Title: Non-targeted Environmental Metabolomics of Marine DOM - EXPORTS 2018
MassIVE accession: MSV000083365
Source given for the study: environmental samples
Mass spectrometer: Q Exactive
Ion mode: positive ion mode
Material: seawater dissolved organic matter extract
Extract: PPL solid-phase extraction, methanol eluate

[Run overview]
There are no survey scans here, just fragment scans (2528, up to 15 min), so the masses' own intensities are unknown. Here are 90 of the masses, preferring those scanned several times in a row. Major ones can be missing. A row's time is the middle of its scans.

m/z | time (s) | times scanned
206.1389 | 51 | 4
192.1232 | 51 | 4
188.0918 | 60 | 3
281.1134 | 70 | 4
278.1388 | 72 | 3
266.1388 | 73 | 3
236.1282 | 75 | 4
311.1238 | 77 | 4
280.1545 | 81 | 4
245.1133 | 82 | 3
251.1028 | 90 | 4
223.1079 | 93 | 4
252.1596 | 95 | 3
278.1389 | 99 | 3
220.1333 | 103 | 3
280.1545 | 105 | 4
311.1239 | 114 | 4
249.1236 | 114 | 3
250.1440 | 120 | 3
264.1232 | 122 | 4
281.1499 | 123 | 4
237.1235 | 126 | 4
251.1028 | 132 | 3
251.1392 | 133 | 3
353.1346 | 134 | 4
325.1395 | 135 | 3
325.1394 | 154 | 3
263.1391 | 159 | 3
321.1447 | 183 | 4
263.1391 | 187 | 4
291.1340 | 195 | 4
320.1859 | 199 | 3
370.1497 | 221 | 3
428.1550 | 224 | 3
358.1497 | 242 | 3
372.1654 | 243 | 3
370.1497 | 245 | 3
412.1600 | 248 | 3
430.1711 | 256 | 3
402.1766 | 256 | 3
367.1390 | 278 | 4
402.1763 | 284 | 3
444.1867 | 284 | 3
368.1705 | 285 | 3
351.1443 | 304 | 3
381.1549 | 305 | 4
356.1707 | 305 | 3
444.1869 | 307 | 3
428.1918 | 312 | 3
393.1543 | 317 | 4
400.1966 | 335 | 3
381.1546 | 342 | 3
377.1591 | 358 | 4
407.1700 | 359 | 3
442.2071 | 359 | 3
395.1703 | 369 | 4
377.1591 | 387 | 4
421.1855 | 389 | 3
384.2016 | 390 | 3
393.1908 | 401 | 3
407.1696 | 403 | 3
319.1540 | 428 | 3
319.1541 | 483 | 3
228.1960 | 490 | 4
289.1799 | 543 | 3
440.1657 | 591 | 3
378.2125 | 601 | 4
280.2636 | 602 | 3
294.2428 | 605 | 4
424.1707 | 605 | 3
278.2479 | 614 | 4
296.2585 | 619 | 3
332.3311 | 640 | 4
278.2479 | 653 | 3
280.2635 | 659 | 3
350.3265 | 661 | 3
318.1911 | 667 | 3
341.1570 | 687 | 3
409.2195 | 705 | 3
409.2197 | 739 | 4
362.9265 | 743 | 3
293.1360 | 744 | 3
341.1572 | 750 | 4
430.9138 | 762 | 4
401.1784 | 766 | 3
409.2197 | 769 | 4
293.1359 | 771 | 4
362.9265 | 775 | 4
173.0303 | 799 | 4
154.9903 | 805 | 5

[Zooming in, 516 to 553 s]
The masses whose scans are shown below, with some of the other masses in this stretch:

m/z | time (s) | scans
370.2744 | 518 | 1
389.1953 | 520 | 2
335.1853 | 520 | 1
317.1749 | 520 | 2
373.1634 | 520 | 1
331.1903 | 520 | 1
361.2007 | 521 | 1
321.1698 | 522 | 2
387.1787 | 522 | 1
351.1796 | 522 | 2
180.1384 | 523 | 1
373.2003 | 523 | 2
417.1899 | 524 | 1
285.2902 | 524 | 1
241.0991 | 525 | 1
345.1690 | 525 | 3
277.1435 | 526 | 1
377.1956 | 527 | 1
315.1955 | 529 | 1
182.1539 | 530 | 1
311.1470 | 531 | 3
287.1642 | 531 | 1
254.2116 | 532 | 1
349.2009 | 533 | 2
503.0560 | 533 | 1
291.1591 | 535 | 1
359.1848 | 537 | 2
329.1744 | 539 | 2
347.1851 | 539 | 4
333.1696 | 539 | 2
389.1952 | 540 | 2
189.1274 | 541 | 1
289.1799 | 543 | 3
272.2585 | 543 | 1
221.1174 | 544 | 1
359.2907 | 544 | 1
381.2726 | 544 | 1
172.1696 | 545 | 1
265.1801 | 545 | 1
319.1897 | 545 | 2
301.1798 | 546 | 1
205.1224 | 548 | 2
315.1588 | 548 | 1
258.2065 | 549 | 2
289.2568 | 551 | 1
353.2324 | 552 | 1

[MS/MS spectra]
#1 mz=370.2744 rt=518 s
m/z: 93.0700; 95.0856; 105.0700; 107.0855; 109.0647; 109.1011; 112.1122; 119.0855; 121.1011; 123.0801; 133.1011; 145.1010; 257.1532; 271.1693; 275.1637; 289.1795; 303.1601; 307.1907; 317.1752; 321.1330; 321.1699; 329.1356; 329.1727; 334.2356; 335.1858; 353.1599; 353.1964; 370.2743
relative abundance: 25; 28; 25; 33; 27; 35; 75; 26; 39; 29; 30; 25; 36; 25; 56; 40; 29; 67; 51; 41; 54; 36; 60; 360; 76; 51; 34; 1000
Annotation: By mass alone: 145.1010 C11H13+, 133.1011 C10H13+, 121.1011 C9H13+, 119.0855 C9H11+, 112.1122 C7H14N+, 109.1011 C8H13+, 109.0647 C7H9O+, 107.0855 C8H11+, 105.0700 C8H9+, 95.0856 C7H11+, 93.0700 C7H9+. No formula scored well. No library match.

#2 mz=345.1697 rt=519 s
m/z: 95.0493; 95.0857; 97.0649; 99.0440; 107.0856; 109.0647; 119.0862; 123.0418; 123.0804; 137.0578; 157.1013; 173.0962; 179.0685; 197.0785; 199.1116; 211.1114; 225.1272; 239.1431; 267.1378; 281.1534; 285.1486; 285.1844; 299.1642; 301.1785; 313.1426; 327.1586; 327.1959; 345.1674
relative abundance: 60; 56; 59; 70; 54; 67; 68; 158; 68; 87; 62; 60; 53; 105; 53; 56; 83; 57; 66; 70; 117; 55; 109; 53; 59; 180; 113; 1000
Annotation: Precursor loses H2O to 327.1586, CH2O2 to 299.1642, C2H4O2 to 285.1486, CH2O2 + H2O to 281.1534. By mass alone: 157.1013 C12H13+, 119.0862 C9H11+, 109.0647 C7H9O+, 107.0856 C8H11+, 99.0440 C5H7O2+, 97.0649 C6H9O+, 95.0857 C7H11+, 95.0493 C6H7O+. No formula scored well. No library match.

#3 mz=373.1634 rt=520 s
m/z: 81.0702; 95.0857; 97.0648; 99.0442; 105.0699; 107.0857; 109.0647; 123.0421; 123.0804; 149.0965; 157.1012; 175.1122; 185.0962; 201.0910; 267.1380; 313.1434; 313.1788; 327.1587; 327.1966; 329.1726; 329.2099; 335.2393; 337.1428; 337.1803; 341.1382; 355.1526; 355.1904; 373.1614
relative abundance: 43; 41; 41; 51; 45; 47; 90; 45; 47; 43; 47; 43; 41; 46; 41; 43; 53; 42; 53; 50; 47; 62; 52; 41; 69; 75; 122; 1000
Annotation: Ion formula probably C19H26NaO6+. This ion alone may not settle the call. Confidence 0.82.
Assigned peaks: 81.0702: C6H9+; 95.0857: C7H11+; 97.0648: C6H9O+; 99.0442: C5H7O2+; 105.0699: C8H9+; 107.0857: C8H11+; 109.0647: C7H9O+; 123.0421: C5H8NaO2+; 149.0965: C10H13O+; 157.1012: C12H13+; 175.1122: C12H15O+; 185.0962: C13H13O+; 201.0910: C13H13O2+; 267.1380: C18H19O2+; 313.1434: C19H21O4+; 329.1726: C18H26NaO4+ (CO2 lost); 355.1526: C19H24NaO5+ (H2O lost); 373.1614: C19H26NaO6+ precursor

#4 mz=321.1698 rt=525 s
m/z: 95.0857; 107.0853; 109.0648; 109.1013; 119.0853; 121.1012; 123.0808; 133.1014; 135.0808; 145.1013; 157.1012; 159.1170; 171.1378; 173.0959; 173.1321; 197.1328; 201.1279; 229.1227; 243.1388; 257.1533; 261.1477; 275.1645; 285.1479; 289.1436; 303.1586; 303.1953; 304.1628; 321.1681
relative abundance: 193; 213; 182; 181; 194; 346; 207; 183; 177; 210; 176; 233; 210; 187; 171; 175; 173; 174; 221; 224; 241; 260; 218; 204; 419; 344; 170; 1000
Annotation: Likely formula C18H24O5 ([M+H]+, ion C18H25O5+). Confidence 0.89.
Assigned peaks: 95.0857: C7H11+; 107.0853: C8H11+; 109.0648: C7H9O+; 109.1013: C8H13+; 119.0853: C9H11+; 121.1012: C9H13+; 133.1014: C10H13+; 135.0808: C9H11O+; 145.1013: C11H13+; 157.1012: C12H13+; 159.1170: C12H15+; 171.1378: C10H19O2+; 173.0959: C12H13O+; 173.1321: C13H17+; 197.1328: C15H17+; 201.1279: C14H17O+; 229.1227: C15H17O2+ (C3H8O3 lost); 243.1388: C16H19O2+ (C2H6O3 lost); 257.1533: C17H21O2+ (CH2O2 + H2O lost); 261.1477: C16H21O3+ (C2H4O2 lost); 275.1645: C17H23O3+ (CH2O2 lost); 285.1479: C18H21O3+ (2 H2O lost); 289.1436: C17H21O4+ (CH4O lost); 303.1586: C18H23O4+ (H2O lost); 321.1681: C18H25O5+ precursor

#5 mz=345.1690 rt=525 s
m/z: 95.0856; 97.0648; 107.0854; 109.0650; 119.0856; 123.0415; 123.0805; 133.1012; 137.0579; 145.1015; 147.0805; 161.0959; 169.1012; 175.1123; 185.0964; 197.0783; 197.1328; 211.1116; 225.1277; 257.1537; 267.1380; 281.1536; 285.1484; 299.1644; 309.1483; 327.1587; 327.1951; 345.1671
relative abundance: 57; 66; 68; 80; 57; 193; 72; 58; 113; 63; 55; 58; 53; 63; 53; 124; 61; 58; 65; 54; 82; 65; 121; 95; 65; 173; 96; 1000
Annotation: Precursor loses H2O to 327.1587, 2 H2O to 309.1483, CH2O2 to 299.1644, C2H4O2 to 285.1484. By mass alone: 169.1012 C13H13+, 145.1015 C11H13+, 133.1012 C10H13+, 119.0856 C9H11+, 109.0650 C7H9O+, 107.0854 C8H11+, 97.0648 C6H9O+, 95.0856 C7H11+. No formula scored well. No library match.

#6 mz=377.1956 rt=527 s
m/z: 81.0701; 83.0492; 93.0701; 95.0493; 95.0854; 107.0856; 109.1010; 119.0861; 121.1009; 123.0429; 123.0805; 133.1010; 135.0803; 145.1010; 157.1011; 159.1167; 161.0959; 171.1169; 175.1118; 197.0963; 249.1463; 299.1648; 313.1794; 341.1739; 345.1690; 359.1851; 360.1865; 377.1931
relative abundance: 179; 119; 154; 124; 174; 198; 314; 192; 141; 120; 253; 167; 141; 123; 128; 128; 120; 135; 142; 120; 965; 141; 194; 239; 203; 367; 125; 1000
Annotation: Precursor loses H2O to 359.1851, CH4O to 345.1690, 2 H2O to 341.1739, CH2O2 + H2O to 313.1794. By mass alone: 171.1169 C13H15+, 159.1167 C12H15+, 157.1011 C12H13+, 145.1010 C11H13+, 135.0803 C9H11O+, 133.1010 C10H13+, 121.1009 C9H13+, 119.0861 C9H11+, 109.1010 C8H13+, 107.0856 C8H11+, 95.0854 C7H11+, 95.0493 C6H7O+, 93.0701 C7H9+, 83.0492 C5H7O+, 81.0701 C6H9+. No formula scored well. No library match.

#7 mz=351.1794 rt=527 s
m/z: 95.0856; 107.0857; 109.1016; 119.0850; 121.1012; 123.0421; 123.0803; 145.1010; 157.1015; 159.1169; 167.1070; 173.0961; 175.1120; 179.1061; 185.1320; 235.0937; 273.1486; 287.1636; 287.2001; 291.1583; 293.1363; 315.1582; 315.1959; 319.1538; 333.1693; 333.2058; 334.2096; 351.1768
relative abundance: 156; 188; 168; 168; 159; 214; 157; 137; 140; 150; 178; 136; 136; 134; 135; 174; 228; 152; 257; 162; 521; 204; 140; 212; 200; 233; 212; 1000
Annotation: Precursor loses H2O to 333.1693, CH4O to 319.1538, 2 H2O to 315.1582, C2H4O2 to 291.1583. By mass alone: 167.1070 C10H15O2+, 159.1169 C12H15+, 157.1015 C12H13+, 145.1010 C11H13+, 121.1012 C9H13+, 119.0850 C9H11+, 109.1016 C8H13+, 107.0857 C8H11+, 95.0856 C7H11+. No formula scored well. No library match.

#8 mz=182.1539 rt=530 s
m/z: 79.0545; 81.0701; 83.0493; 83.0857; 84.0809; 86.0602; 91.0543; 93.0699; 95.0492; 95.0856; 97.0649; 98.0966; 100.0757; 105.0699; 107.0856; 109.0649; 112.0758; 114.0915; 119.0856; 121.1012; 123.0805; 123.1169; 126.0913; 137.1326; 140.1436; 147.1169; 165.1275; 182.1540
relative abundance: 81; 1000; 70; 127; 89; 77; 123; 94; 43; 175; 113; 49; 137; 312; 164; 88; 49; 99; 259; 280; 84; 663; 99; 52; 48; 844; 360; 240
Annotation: Composition C11H20NO+; not identified further. Confidence 0.99.
Assigned peaks: 79.0545: C6H7+; 81.0701: C6H9+; 83.0493: C5H7O+ (C6H13N lost); 83.0857: C6H11+ (C5H9NO lost); 84.0809: C5H10N+ (C6H10O lost); 86.0602: C4H8NO+ (C7H12 lost); 91.0543: C7H7+; 93.0699: C7H9+ (C4H11NO lost); 95.0492: C6H7O+ (C5H13N lost); 95.0856: C7H11+ (C4H9NO lost); 97.0649: C6H9O+ (C5H11N lost); 98.0966: C6H12N+ (C5H8O lost); 100.0757: C5H10NO+ (C6H10 lost); 105.0699: C8H9+; 107.0856: C8H11+ (C3H9NO lost); 109.0649: C7H9O+ (C4H11N lost); 112.0758: C6H10NO+ (C5H10 lost); 114.0915: C6H12NO+ (C5H8 lost); 119.0856: C9H11+; 121.1012: C9H13+ (C2H7NO lost); 123.1169: C9H15+ (C2H5NO lost); 126.0913: C7H12NO+ (C4H8 lost); 137.1326: C10H17+ (CH3NO lost); 140.1436: C9H18N+ (C2H2O lost); 147.1169: C11H15+ (H2O + NH3 lost); 165.1275: C11H17O+ (NH3 lost); 182.1540: C11H20NO+ precursor

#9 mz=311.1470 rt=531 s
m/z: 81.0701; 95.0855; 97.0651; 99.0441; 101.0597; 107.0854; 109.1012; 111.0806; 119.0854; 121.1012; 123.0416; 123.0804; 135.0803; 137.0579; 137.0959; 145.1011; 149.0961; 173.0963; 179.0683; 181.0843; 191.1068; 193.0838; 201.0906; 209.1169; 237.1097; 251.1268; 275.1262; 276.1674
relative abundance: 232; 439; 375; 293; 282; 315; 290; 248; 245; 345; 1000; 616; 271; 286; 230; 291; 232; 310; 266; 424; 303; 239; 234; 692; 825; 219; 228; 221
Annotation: Ion formula probably C14H24NaO6+. Confidence 0.56.
Assigned peaks: 81.0701: C6H9+; 95.0855: C7H11+; 97.0651: C6H9O+; 99.0441: C5H7O2+; 101.0597: C5H9O2+; 107.0854: C8H11+; 109.1012: C8H13+; 111.0806: C7H11O+; 119.0854: C9H11+; 121.1012: C9H13+; 123.0416: C5H8NaO2+; 135.0803: C9H11O+; 137.0579: C6H10NaO2+; 137.0959: C9H13O+; 145.1011: C11H13+; 149.0961: C10H13O+; 173.0963: C12H13O+; 179.0683: C8H12NaO3+; 181.0843: C8H14NaO3+; 191.1068: C12H15O2+; 193.0838: C9H14NaO3+; 201.0906: C13H13O2+; 209.1169: C12H17O3+; 237.1097: C11H18NaO4+ (C3H6O2 lost)

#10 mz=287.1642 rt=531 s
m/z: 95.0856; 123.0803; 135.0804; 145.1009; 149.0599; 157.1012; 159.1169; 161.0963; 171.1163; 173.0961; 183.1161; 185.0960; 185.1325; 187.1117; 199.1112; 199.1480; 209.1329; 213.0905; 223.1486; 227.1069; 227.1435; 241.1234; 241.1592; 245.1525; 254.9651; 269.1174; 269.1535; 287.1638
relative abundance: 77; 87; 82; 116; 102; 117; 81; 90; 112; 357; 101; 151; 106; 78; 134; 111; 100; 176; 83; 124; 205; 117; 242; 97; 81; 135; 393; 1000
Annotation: Composition C18H23O3+; not identified further. Confidence 1.00.
Assigned peaks: 95.0856: C7H11+; 135.0804: C9H11O+; 145.1009: C11H13+; 149.0599: C9H9O2+; 157.1012: C12H13+; 159.1169: C12H15+; 161.0963: C11H13O+; 171.1163: C13H15+; 173.0961: C12H13O+; 183.1161: C14H15+; 185.0960: C13H13O+; 185.1325: C14H17+; 187.1117: C13H15O+; 199.1112: C14H15O+ (C4H8O2 lost); 199.1480: C15H19+ (C3H4O3 lost); 209.1329: C16H17+ (C2H6O3 lost); 213.0905: C14H13O2+ (C4H10O lost); 223.1486: C17H19+ (CH2O2 + H2O lost); 227.1069: C15H15O2+ (C3H8O lost); 227.1435: C16H19O+ (C2H4O2 lost); 241.1234: C16H17O2+ (C2H6O lost); 241.1592: C17H21O+ (CH2O2 lost); 269.1535: C18H21O2+ (H2O lost); 287.1638: C18H23O3+ precursor

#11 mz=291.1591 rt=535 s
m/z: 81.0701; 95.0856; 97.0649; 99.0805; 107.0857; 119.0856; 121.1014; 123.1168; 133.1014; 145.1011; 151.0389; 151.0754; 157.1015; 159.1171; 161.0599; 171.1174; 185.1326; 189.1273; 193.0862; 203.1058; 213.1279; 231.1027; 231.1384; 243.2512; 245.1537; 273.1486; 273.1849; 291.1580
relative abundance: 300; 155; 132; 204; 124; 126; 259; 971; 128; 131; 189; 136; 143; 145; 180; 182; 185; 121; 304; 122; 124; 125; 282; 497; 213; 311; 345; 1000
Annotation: Composition C17H23O4+; not identified further. Confidence 1.00.
Assigned peaks: 81.0701: C6H9+; 95.0856: C7H11+; 97.0649: C6H9O+; 99.0805: C6H11O+; 107.0857: C8H11+; 119.0856: C9H11+; 121.1014: C9H13+; 123.1168: C9H15+; 133.1014: C10H13+; 145.1011: C11H13+; 151.0389: C8H7O3+; 151.0754: C9H11O2+; 157.1015: C12H13+; 159.1171: C12H15+; 161.0599: C10H9O2+; 171.1174: C13H15+; 185.1326: C14H17+; 189.1273: C13H17O+; 193.0862: C11H13O3+ (C6H10O lost); 203.1058: C13H15O2+ (C4H8O2 lost); 213.1279: C15H17O+ (C2H6O3 lost); 231.1384: C15H19O2+ (C2H4O2 lost); 245.1537: C16H21O2+ (CH2O2 lost); 273.1486: C17H21O3+ (H2O lost); 291.1580: C17H23O4+ precursor

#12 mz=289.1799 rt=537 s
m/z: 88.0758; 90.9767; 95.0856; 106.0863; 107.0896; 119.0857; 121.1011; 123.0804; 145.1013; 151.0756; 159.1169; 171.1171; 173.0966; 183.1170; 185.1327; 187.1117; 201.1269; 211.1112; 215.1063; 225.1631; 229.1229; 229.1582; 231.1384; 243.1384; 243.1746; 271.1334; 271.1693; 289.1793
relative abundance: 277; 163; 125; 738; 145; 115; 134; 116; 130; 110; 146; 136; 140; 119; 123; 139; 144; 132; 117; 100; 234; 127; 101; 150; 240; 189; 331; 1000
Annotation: Composition C18H25O3+; not identified further. Confidence 0.98.
Assigned peaks: 95.0856: C7H11+; 119.0857: C9H11+; 121.1011: C9H13+; 145.1013: C11H13+; 151.0756: C9H11O2+; 159.1169: C12H15+; 171.1171: C13H15+; 173.0966: C12H13O+; 183.1170: C14H15+; 185.1327: C14H17+; 187.1117: C13H15O+; 201.1269: C14H17O+ (C4H8O2 lost); 211.1112: C15H15O+; 215.1063: C14H15O2+ (C4H10O lost); 225.1631: C17H21+ (CH2O2 + H2O lost); 229.1229: C15H17O2+ (C3H8O lost); 229.1582: C16H21O+ (C2H4O2 lost); 231.1384: C15H19O2+ (C3H6O lost); 243.1384: C16H19O2+ (C2H6O lost); 243.1746: C17H23O+ (CH2O2 lost); 271.1693: C18H23O2+ (H2O lost); 289.1793: C18H25O3+ precursor

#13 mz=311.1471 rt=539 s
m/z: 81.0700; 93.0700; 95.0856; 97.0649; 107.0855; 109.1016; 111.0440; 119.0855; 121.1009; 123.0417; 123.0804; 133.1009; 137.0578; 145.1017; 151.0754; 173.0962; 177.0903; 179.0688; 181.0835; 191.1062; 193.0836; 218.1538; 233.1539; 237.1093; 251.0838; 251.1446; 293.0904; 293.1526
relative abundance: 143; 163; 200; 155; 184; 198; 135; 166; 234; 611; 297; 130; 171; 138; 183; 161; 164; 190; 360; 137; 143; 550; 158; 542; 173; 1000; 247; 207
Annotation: Ion formula probably C14H24NaO6+. A better scan would help confirm this. Confidence 0.86.
Assigned peaks: 81.0700: C6H9+; 93.0700: C7H9+; 95.0856: C7H11+; 97.0649: C6H9O+; 107.0855: C8H11+; 109.1016: C8H13+; 111.0440: C6H7O2+; 119.0855: C9H11+; 121.1009: C9H13+; 123.0417: C5H8NaO2+; 133.1009: C10H13+; 137.0578: C6H10NaO2+; 145.1017: C11H13+; 151.0754: C9H11O2+; 173.0962: C12H13O+; 177.0903: C11H13O2+; 179.0688: C8H12NaO3+; 181.0835: C8H14NaO3+; 191.1062: C12H15O2+; 193.0836: C9H14NaO3+; 237.1093: C11H18NaO4+ (C3H6O2 lost)

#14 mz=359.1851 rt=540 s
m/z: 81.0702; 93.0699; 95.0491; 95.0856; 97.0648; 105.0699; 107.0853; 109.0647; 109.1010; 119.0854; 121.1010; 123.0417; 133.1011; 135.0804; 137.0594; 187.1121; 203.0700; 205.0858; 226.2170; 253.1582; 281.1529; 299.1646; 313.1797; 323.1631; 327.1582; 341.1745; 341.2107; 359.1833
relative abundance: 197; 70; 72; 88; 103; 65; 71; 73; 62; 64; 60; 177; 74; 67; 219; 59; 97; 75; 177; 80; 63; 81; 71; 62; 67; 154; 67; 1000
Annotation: Precursor loses H2O to 341.1745, CH4O to 327.1582, CH2O2 to 313.1797, C2H4O2 to 299.1646. By mass alone: 135.0804 C9H11O+, 133.1011 C10H13+, 121.1010 C9H13+, 119.0854 C9H11+, 109.1010 C8H13+, 109.0647 C7H9O+, 107.0853 C8H11+, 105.0699 C8H9+, 97.0648 C6H9O+, 95.0856 C7H11+, 95.0491 C6H7O+, 93.0699 C7H9+, 81.0702 C6H9+. No formula scored well. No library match.

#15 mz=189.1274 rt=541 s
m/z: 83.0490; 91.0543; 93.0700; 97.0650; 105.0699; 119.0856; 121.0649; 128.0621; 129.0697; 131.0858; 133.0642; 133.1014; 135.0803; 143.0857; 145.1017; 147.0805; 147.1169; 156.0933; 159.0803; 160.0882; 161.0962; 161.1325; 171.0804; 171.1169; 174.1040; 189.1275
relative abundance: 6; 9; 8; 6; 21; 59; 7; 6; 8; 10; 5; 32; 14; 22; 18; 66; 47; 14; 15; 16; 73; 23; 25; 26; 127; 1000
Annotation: Composition C13H17O+; not identified further. Confidence 1.00.
Assigned peaks: 83.0490: C5H7O+; 91.0543: C7H7+ (C6H10O lost); 93.0700: C7H9+ (C6H8O lost); 97.0650: C6H9O+ (C7H8 lost); 105.0699: C8H9+ (C5H8O lost); 119.0856: C9H11+ (C4H6O lost); 121.0649: C8H9O+ (C5H8 lost); 129.0697: C10H9+ (C3H8O lost); 131.0858: C10H11+ (C3H6O lost); 133.0642: C9H9O+ (C4H8 lost); 133.1014: C10H13+ (C3H4O lost); 135.0803: C9H11O+ (C4H6 lost); 143.0857: C11H11+ (C2H6O lost); 145.1017: C11H13+ (C2H4O lost); 147.0805: C10H11O+ (C3H6 lost); 147.1169: C11H15+ (C2H2O lost); 156.0933: C12H12+•; 159.0803: C11H11O+ (C2H6 lost); 160.0882: C11H12O+•; 161.0962: C11H13O+ (C2H4 lost); 161.1325: C12H17+ (CO lost); 171.1169: C13H15+ (H2O lost); 174.1040: C12H14O+•; 189.1275: C13H17O+ precursor

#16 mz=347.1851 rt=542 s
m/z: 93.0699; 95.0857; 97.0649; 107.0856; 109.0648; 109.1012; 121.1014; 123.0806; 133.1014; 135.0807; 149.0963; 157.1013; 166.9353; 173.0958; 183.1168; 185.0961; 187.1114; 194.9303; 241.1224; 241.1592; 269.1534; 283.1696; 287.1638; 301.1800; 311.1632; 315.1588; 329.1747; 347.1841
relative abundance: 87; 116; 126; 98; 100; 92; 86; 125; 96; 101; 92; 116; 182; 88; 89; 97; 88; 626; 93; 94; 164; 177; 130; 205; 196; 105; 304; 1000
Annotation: Composition C20H27O5+; not identified further. Confidence 1.00.
Assigned peaks: 93.0699: C7H9+; 95.0857: C7H11+; 97.0649: C6H9O+; 107.0856: C8H11+; 109.0648: C7H9O+; 109.1012: C8H13+; 121.1014: C9H13+; 133.1014: C10H13+; 135.0807: C9H11O+; 149.0963: C10H13O+; 157.1013: C12H13+; 173.0958: C12H13O+; 183.1168: C14H15+; 185.0961: C13H13O+; 187.1114: C13H15O+; 241.1224: C16H17O2+; 241.1592: C17H21O+; 269.1534: C18H21O2+ (C2H6O3 lost); 283.1696: C19H23O2+ (CH2O2 + H2O lost); 287.1638: C18H23O3+ (C2H4O2 lost); 301.1800: C19H25O3+ (CH2O2 lost); 311.1632: C20H23O3+ (2 H2O lost); 315.1588: C19H23O4+ (CH4O lost); 329.1747: C20H25O4+ (H2O lost); 347.1841: C20H27O5+ precursor

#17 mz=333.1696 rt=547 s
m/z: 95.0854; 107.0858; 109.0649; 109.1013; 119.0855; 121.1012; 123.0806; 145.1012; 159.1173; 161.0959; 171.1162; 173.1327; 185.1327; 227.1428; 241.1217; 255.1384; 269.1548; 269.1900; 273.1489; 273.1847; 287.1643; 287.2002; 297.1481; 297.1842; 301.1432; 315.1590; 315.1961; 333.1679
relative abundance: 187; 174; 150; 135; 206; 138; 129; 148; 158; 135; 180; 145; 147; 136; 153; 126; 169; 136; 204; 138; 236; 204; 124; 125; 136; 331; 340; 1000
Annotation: Composition C19H25O5+; not identified further. Confidence 1.00.
Assigned peaks: 95.0854: C7H11+; 107.0858: C8H11+; 109.0649: C7H9O+; 109.1013: C8H13+; 119.0855: C9H11+; 121.1012: C9H13+; 145.1012: C11H13+; 159.1173: C12H15+; 161.0959: C11H13O+; 171.1162: C13H15+; 173.1327: C13H17+; 185.1327: C14H17+; 227.1428: C16H19O+; 241.1217: C16H17O2+ (C3H8O3 lost); 255.1384: C17H19O2+ (C2H6O3 lost); 273.1489: C17H21O3+ (C2H4O2 lost); 287.1643: C18H23O3+ (CH2O2 lost); 297.1481: C19H21O3+ (2 H2O lost); 301.1432: C18H21O4+ (CH4O lost); 315.1590: C19H23O4+ (H2O lost); 333.1679: C19H25O5+ precursor

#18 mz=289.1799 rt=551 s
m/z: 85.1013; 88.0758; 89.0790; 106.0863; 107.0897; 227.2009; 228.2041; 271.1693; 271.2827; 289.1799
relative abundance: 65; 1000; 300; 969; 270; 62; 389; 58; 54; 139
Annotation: Composition C18H25O3+; not identified further. A better scan would help confirm this.

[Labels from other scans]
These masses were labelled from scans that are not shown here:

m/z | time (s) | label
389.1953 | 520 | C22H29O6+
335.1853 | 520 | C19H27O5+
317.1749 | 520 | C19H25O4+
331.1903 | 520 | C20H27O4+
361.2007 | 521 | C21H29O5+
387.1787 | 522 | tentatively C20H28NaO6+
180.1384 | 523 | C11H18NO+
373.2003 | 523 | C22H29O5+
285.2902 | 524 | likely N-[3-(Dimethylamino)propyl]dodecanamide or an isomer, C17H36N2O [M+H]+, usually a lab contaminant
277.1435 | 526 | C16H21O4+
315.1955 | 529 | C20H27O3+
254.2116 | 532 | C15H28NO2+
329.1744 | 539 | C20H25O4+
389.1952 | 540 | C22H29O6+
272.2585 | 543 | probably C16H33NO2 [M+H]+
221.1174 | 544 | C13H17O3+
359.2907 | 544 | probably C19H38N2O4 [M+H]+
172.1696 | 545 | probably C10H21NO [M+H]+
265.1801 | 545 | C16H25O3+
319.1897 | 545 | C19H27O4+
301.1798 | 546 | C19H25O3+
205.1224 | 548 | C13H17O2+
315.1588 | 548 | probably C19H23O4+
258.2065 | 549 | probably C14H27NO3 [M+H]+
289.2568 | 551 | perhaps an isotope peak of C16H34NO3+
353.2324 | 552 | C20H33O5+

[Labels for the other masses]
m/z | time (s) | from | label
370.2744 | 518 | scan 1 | no label
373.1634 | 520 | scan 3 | tentatively C19H26NaO6+
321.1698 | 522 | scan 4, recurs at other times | probably C18H24O5 [M+H]+ (perhaps background, or a peak's tail)
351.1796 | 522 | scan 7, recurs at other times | no label (perhaps background, or a peak's tail)
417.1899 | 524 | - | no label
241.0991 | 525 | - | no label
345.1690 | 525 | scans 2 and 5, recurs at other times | no label (perhaps background, or a peak's tail)
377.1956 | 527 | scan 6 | no label
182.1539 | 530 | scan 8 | C11H20NO+
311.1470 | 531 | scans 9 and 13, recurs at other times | tentatively C14H24NaO6+ (perhaps background, or a peak's tail)
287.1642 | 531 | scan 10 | C18H23O3+
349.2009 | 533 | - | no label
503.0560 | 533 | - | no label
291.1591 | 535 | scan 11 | C17H23O4+
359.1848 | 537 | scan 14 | no label
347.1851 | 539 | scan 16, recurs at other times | C20H27O5+ (perhaps background, or a peak's tail)
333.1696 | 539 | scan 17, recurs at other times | C19H25O5+ (perhaps background, or a peak's tail)
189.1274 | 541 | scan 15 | C13H17O+
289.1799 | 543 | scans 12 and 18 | C18H25O3+
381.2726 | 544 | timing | probably [M+Na]+ of the molecule that gives 359.2907 (C19H38N2O4)

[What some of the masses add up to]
- At 544 s, 2 masses probably come from one molecule, C19H38N2O4: 359.2907 [M+H]+ and 381.2726 [M+Na]+.